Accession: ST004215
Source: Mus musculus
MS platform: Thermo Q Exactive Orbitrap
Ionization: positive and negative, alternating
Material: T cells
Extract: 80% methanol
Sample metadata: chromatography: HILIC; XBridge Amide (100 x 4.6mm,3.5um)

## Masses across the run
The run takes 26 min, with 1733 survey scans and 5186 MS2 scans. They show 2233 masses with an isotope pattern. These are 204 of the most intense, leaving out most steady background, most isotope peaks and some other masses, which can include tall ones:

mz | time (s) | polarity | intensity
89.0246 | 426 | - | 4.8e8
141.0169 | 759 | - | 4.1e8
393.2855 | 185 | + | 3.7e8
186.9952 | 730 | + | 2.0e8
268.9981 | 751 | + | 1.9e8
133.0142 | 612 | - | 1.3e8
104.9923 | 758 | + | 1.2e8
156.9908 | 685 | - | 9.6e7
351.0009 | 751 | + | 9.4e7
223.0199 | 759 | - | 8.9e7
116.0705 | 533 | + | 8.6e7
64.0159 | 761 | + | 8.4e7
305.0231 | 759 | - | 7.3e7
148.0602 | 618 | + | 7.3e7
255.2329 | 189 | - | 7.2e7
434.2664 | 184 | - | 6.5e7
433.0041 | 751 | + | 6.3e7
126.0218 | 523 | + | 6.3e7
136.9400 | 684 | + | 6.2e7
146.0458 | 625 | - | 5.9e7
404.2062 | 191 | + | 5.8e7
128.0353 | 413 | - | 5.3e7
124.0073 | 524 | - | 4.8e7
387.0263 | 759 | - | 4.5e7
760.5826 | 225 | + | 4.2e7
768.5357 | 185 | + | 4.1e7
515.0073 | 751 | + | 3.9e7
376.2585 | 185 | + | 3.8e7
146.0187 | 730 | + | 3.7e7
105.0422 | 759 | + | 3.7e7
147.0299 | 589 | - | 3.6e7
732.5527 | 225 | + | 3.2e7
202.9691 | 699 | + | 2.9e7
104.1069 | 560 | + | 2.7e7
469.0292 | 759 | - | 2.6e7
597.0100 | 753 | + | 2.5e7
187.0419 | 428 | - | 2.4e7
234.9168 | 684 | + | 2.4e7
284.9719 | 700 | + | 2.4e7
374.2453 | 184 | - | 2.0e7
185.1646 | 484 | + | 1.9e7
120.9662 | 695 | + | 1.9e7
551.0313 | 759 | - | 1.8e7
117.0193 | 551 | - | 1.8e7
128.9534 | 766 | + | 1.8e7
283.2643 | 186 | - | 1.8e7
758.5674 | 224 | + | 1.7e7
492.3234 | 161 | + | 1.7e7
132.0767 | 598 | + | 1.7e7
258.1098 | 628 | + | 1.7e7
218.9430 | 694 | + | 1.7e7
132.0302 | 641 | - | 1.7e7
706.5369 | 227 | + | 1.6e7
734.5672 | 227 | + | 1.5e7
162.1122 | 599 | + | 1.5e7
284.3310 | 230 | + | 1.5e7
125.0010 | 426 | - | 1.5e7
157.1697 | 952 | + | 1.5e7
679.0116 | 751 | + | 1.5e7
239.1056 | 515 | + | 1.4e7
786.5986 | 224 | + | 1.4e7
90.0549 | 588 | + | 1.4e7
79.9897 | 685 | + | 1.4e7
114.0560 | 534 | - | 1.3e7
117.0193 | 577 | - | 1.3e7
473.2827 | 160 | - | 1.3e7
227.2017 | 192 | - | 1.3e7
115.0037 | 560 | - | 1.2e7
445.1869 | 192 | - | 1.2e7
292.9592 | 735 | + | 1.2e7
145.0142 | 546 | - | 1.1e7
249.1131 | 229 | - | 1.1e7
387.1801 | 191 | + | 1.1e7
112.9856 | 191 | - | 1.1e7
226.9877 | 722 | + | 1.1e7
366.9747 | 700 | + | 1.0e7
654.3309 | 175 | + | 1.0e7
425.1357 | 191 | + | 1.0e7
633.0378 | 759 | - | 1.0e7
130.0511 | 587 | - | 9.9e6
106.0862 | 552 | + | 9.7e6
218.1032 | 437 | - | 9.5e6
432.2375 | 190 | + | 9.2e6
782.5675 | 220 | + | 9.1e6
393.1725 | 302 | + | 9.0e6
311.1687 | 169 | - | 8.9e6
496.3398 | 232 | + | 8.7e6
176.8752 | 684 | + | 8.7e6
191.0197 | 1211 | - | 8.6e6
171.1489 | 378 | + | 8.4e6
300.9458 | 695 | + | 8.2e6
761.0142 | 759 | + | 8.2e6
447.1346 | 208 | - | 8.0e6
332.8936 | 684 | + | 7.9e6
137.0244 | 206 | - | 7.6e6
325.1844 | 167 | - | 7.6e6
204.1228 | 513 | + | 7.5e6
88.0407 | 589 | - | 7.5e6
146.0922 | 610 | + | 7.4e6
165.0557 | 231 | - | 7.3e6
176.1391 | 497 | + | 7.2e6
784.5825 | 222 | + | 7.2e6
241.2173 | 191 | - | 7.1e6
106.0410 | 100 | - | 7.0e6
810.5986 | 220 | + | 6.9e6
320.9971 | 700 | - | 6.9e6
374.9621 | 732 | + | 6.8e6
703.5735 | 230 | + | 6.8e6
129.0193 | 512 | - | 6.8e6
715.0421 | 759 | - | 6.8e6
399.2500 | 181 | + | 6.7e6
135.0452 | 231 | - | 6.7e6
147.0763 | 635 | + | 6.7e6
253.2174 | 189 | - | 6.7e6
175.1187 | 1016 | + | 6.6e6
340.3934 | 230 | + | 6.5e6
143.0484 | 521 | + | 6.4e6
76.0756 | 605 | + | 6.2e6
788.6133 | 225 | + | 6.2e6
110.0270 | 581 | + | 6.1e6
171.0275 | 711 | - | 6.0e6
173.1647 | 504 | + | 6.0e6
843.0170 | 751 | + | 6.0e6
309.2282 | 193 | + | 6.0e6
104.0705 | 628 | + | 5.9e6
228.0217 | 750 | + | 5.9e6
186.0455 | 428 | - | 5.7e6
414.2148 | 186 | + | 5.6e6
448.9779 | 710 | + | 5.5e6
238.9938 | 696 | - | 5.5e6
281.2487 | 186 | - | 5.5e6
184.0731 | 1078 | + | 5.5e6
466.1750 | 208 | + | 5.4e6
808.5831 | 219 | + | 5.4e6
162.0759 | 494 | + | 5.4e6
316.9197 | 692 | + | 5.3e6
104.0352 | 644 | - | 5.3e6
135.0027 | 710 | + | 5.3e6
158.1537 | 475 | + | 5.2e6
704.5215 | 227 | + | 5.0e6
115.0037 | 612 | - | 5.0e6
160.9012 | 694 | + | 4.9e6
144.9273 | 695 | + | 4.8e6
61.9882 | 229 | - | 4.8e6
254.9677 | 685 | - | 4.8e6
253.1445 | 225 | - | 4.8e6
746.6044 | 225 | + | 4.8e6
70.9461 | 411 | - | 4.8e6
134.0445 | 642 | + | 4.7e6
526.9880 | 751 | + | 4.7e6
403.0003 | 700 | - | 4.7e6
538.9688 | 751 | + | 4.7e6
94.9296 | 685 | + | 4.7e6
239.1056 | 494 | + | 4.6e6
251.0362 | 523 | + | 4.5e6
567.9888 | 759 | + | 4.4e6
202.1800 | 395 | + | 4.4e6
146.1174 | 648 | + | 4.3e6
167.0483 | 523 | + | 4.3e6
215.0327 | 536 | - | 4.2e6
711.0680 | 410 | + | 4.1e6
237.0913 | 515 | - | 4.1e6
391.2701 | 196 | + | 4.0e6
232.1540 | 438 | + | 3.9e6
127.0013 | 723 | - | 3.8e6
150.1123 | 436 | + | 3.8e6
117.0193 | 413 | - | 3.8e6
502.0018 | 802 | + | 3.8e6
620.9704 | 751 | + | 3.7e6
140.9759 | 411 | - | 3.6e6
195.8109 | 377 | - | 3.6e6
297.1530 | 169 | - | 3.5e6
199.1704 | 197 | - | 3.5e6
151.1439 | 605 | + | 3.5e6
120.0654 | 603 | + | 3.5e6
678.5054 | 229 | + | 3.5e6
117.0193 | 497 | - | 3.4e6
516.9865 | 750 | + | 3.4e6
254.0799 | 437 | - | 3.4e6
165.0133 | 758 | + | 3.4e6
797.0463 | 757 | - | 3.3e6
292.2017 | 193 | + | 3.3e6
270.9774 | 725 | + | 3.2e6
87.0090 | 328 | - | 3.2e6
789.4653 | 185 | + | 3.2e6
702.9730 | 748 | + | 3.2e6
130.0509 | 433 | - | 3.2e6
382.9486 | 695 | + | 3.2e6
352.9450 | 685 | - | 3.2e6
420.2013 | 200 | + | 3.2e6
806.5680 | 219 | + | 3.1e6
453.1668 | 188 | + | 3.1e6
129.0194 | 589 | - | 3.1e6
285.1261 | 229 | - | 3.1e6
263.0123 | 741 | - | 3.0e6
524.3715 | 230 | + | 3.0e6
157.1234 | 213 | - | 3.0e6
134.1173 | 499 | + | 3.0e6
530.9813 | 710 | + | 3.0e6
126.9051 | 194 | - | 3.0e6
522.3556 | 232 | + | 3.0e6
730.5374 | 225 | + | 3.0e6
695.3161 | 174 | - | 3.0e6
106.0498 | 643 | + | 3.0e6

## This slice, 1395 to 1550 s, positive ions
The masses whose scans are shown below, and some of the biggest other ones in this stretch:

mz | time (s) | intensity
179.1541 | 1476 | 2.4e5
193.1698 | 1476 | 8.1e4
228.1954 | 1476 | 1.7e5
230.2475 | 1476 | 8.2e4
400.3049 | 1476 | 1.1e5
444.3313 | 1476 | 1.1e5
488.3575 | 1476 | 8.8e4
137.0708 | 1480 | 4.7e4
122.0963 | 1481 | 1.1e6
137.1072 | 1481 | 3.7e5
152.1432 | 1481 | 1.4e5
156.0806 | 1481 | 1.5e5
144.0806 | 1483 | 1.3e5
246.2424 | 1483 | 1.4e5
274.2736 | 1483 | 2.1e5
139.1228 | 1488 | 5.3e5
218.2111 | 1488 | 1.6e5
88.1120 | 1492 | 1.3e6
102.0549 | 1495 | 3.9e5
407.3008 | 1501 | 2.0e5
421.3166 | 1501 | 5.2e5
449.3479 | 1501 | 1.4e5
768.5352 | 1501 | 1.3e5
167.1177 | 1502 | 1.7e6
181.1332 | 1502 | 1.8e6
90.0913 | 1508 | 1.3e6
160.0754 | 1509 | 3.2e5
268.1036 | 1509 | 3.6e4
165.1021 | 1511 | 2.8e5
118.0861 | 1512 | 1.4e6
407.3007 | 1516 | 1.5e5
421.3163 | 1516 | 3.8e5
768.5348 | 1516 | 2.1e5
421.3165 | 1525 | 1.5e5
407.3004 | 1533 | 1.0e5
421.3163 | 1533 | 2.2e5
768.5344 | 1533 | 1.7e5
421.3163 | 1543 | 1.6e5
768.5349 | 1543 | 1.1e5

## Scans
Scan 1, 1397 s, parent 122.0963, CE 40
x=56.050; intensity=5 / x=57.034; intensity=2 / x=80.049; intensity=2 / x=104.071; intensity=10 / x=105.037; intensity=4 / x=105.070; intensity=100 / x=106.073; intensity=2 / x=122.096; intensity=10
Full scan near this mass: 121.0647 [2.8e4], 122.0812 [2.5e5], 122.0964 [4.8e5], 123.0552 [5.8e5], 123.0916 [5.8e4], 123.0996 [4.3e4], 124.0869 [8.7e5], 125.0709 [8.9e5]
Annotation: The ion is C8H12N+. Class: Benzene and substituted derivatives.
Annotated peaks:
  56.050: C3H6N+ (loss of C5H6)
  105.070: C8H9+ (loss of NH3)
  122.096: C8H12N+ precursor

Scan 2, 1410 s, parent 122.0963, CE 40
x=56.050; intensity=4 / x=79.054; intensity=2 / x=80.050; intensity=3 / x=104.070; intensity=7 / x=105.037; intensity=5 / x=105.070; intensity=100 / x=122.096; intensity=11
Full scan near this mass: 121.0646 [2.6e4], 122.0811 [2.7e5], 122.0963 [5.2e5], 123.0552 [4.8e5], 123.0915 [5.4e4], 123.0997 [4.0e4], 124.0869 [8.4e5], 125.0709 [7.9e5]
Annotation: The ion is C8H12N+. Class: Benzene and substituted derivatives.
Annotated peaks:
  105.070: C8H9+ (loss of NH3)
  122.096: C8H12N+ precursor

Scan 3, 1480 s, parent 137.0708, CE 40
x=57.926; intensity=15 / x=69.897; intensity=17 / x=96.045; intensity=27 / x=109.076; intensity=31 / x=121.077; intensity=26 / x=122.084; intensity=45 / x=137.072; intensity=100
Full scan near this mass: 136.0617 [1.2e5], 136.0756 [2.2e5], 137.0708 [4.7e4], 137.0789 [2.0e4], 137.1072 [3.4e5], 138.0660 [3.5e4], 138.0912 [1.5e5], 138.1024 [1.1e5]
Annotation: Best ion formula, uncertain: C7H9N2O+. The spectrum may be mixed.

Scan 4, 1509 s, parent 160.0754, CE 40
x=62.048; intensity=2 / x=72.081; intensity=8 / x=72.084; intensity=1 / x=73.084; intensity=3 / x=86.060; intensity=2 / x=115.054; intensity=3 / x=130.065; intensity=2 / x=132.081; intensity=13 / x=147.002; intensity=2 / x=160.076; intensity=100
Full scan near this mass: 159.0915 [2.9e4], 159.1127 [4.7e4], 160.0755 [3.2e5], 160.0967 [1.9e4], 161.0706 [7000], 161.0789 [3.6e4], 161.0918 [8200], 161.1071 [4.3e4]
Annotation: The ion is C10H10NO+. Class: Indoles and derivatives.
Annotated peaks:
  115.054: C9H7+ (loss of CH3NO)
  130.065: C9H8N+ (loss of CH2O)
  132.081: C9H10N+ (loss of CO)
  160.076: C10H10NO+ precursor

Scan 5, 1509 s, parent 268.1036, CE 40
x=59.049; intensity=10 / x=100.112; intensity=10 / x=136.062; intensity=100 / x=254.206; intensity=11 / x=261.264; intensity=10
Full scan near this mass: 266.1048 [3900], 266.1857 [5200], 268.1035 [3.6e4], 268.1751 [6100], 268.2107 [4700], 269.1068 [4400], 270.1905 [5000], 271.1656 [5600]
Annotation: The ion is C10H14N5O4+.
Annotated peaks:
  59.049: C3H7O+
  136.062: C5H6N5+ (loss of C5H8O4)
Possible structures for C10H13N5O4 [M+H]+ (probability):
  Adenosine, Nc1ncnc2c1ncn2C1OC(CO)C(O)C1O: 0.30
  2-(hydroxymethyl)-5-(2-imino-1H-purin-9-yl)oxolane-3,4-diol, N=c1nc2c(c[nH]1)ncn2C1OC(CO)C(O)C1O: 0.05
  something else: 0.65

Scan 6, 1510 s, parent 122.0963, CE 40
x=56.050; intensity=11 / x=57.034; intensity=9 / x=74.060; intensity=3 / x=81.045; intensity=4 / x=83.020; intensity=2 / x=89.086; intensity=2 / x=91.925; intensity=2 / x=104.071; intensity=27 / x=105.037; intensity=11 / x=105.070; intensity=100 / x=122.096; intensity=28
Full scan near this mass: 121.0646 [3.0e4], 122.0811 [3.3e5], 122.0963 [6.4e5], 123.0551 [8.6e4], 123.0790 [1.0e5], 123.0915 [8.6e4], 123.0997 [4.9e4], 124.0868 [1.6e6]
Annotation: C8H12N+; most likely C8H11N as [M+H]+. No structure assigned.
Annotated peaks:
  56.050: C3H6N+ (loss of C5H6)
  105.070: C8H9+ (loss of NH3)
  122.096: C8H12N+ precursor
Possible structures for C8H11N [M+H]+ (probability):
  Phenethylamine, NCCc1ccccc1: 0.18
  2,6-Xylidine, Cc1cccc(C)c1N: 0.04
  something else: 0.78

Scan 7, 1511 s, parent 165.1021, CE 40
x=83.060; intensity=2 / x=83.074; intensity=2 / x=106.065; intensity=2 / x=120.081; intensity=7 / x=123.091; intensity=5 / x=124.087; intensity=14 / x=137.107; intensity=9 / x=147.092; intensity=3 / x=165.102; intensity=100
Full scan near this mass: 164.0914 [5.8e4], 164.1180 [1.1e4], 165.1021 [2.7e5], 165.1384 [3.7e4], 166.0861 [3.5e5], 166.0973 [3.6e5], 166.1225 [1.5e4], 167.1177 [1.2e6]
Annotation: The ion is C9H13N2O+.
Annotated peaks:
  83.060: C4H7N2+ (loss of C5H6O)
  106.065: C7H8N+ (loss of C2H5NO)
  120.081: C8H10N+ (loss of CH3NO)
  123.091: C7H11N2+ (loss of C2H2O)
  137.107: C8H13N2+ (loss of CO)
  147.092: C9H11N2+ (loss of H2O)
  165.102: C9H13N2O+ precursor
Possible structures for C9H12N2O [M+H]+ (probability):
  NC(=O)C(N)Cc1ccccc1: 0.16
  something else: 0.84

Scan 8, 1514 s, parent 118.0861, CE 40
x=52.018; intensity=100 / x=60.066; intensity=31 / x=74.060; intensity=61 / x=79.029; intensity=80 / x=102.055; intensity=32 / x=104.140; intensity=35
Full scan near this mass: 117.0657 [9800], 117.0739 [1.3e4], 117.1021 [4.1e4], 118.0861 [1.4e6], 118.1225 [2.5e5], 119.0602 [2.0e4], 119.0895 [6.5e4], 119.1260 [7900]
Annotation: The ion is C5H12NO2+.
Annotated peaks:
  52.018: C3H2N+
  74.060: C3H8NO+ (loss of C2H4O)
  102.055: C4H8NO2+ (loss of CH4)

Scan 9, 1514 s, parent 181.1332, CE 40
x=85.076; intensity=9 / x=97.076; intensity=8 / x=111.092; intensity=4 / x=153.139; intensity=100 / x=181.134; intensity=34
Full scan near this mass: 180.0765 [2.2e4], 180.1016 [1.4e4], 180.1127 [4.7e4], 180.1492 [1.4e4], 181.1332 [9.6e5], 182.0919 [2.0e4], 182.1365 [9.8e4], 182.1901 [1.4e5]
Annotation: The ion is C10H17N2O+.
Annotated peaks:
  85.076: C4H9N2+ (loss of C6H8O)
  97.076: C5H9N2+ (loss of C5H8O)
  153.139: C9H17N2+ (loss of CO)
  181.134: C10H17N2O+ precursor
Possible structures for C10H18N2O2 [M+H-H2O]+ (probability):
  2-(3-cyanopropylamino)-4-methylpentanoic acid, CC(C)CC(NCCCC#N)C(=O)O: 0.28
  something else: 0.72

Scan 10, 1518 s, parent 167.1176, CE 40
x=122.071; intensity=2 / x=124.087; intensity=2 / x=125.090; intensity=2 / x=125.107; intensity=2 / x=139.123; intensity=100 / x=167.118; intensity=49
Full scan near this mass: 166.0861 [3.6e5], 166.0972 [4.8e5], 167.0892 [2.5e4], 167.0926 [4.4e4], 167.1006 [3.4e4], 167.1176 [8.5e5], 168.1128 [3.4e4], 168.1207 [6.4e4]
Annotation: C9H15N2O+; most likely C9H14N2O as [M+H]+. No structure assigned.
Annotated peaks:
  139.123: C8H15N2+ (loss of CO)
  167.118: C9H15N2O+ precursor

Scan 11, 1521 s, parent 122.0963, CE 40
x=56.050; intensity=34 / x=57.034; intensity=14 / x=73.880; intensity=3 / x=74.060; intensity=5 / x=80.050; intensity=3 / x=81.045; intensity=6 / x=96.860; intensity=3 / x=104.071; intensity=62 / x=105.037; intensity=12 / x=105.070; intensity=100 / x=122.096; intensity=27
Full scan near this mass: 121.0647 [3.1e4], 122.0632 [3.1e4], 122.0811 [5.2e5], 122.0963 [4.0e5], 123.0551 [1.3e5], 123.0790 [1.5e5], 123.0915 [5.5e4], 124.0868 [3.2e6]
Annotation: The ion is C8H12N+.
Annotated peaks:
  56.050: C3H6N+ (loss of C5H6)
  105.070: C8H9+ (loss of NH3)
  122.096: C8H12N+ precursor
Possible structures for C8H11N [M+H]+ (probability):
  Phenethylamine, NCCc1ccccc1: 0.25
  something else: 0.75

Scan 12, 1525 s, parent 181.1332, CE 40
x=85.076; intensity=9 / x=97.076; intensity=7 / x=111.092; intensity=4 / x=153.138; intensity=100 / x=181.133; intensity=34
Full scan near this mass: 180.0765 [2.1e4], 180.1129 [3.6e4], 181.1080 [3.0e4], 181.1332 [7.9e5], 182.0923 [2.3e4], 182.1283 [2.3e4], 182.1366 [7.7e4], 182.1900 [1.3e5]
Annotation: The ion is C10H17N2O+.
Annotated peaks:
  85.076: C4H9N2+ (loss of C6H8O)
  97.076: C5H9N2+ (loss of C5H8O)
  111.092: C6H11N2+ (loss of C4H6O)
  153.138: C9H17N2+ (loss of CO)
  181.133: C10H17N2O+ precursor
Possible structures for C10H18N2O2 [M+H-H2O]+ (probability):
  2-(3-cyanopropylamino)-4-methylpentanoic acid, CC(C)CC(NCCCC#N)C(=O)O: 0.28
  something else: 0.72

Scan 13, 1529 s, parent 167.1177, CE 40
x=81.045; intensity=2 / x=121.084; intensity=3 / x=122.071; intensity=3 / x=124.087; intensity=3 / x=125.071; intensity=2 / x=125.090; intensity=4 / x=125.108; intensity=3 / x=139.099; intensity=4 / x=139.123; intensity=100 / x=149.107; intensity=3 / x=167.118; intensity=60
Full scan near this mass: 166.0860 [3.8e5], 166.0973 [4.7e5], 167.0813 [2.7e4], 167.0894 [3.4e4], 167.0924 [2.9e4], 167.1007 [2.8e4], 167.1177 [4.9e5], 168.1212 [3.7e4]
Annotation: C9H15N2O+; most likely C9H14N2O as [M+H]+. No structure assigned.
Annotated peaks:
  139.123: C8H15N2+ (loss of CO)
  167.118: C9H15N2O+ precursor

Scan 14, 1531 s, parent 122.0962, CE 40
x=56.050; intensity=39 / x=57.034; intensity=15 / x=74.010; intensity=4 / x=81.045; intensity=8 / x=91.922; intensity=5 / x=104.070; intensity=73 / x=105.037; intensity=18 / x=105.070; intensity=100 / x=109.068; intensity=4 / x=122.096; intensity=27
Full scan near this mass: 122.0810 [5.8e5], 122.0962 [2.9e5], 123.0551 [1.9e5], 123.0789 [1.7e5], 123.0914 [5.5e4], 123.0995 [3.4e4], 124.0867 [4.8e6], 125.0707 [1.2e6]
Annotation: The ion is C8H12N+.
Annotated peaks:
  56.050: C3H6N+ (loss of C5H6)
  105.070: C8H9+ (loss of NH3)
  122.096: C8H12N+ precursor
Possible structures for C8H11N [M+H]+ (probability):
  Phenethylamine, NCCc1ccccc1: 0.25
  something else: 0.75

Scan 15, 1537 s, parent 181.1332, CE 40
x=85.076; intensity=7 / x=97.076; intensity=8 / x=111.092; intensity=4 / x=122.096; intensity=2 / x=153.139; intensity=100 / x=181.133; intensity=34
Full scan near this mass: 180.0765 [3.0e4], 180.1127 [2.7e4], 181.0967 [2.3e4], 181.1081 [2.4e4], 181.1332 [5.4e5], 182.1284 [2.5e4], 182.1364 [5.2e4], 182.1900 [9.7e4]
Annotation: The ion is C10H17N2O+.
Annotated peaks:
  85.076: C4H9N2+ (loss of C6H8O)
  97.076: C5H9N2+ (loss of C5H8O)
  111.092: C6H11N2+ (loss of C4H6O)
  153.139: C9H17N2+ (loss of CO)
  181.133: C10H17N2O+ precursor
Possible structures for C10H18N2O2 [M+H-H2O]+ (probability):
  2-(3-cyanopropylamino)-4-methylpentanoic acid, CC(C)CC(NCCCC#N)C(=O)O: 0.28
  something else: 0.72

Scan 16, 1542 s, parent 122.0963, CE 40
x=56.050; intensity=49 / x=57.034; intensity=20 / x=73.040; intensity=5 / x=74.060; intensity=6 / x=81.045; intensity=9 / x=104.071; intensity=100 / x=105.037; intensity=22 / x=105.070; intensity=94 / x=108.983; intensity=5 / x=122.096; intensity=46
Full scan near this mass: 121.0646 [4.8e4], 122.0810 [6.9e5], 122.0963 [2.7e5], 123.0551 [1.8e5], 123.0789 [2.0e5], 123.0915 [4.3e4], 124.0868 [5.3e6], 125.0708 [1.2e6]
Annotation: The ion is C8H12N+. The spectrum may be mixed.
Annotated peaks:
  56.050: C3H6N+ (loss of C5H6)
  105.070: C8H9+ (loss of NH3)
  122.096: C8H12N+ precursor
Possible structures for C8H11N [M+H]+ (probability):
  Phenethylamine, NCCc1ccccc1: 0.26
  something else: 0.74

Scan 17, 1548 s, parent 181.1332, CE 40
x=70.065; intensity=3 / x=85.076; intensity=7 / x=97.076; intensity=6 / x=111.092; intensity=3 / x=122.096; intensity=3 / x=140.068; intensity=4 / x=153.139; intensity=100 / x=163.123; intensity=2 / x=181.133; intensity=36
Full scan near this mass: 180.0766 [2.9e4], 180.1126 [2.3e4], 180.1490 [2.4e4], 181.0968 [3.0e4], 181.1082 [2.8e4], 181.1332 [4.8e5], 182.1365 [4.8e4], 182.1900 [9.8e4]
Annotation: The ion is C10H17N2O+.
Annotated peaks:
  85.076: C4H9N2+ (loss of C6H8O)
  97.076: C5H9N2+ (loss of C5H8O)
  153.139: C9H17N2+ (loss of CO)
  181.133: C10H17N2O+ precursor
Possible structures for C10H18N2O2 [M+H-H2O]+ (probability):
  2-(3-cyanopropylamino)-4-methylpentanoic acid, CC(C)CC(NCCCC#N)C(=O)O: 0.28
  something else: 0.72

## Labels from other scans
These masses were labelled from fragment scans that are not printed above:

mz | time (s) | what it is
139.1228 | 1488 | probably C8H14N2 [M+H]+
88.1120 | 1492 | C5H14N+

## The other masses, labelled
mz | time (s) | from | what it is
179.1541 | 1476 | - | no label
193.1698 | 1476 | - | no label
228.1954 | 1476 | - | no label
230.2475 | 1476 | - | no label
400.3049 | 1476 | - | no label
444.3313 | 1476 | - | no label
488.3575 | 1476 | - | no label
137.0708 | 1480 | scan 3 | tentatively C7H9N2O+ (the spectrum may be mixed)
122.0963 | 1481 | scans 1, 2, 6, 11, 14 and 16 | probably C8H11N [M+H]+
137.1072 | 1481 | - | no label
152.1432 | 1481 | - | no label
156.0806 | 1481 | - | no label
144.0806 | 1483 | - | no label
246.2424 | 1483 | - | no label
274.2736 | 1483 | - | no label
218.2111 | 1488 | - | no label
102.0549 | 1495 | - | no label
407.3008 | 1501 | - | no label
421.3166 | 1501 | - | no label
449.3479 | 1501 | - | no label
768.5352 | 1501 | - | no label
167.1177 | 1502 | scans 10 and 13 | probably C9H14N2O [M+H]+
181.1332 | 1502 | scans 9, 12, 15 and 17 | C10H17N2O+
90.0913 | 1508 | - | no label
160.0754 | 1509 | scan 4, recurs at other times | C10H10NO+ (perhaps background, or a peak's tail)
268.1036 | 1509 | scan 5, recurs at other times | C10H14N5O4+ (perhaps background, or a peak's tail)
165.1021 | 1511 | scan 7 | C9H13N2O+
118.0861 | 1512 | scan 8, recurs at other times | C5H12NO2+ (perhaps background, or a peak's tail)
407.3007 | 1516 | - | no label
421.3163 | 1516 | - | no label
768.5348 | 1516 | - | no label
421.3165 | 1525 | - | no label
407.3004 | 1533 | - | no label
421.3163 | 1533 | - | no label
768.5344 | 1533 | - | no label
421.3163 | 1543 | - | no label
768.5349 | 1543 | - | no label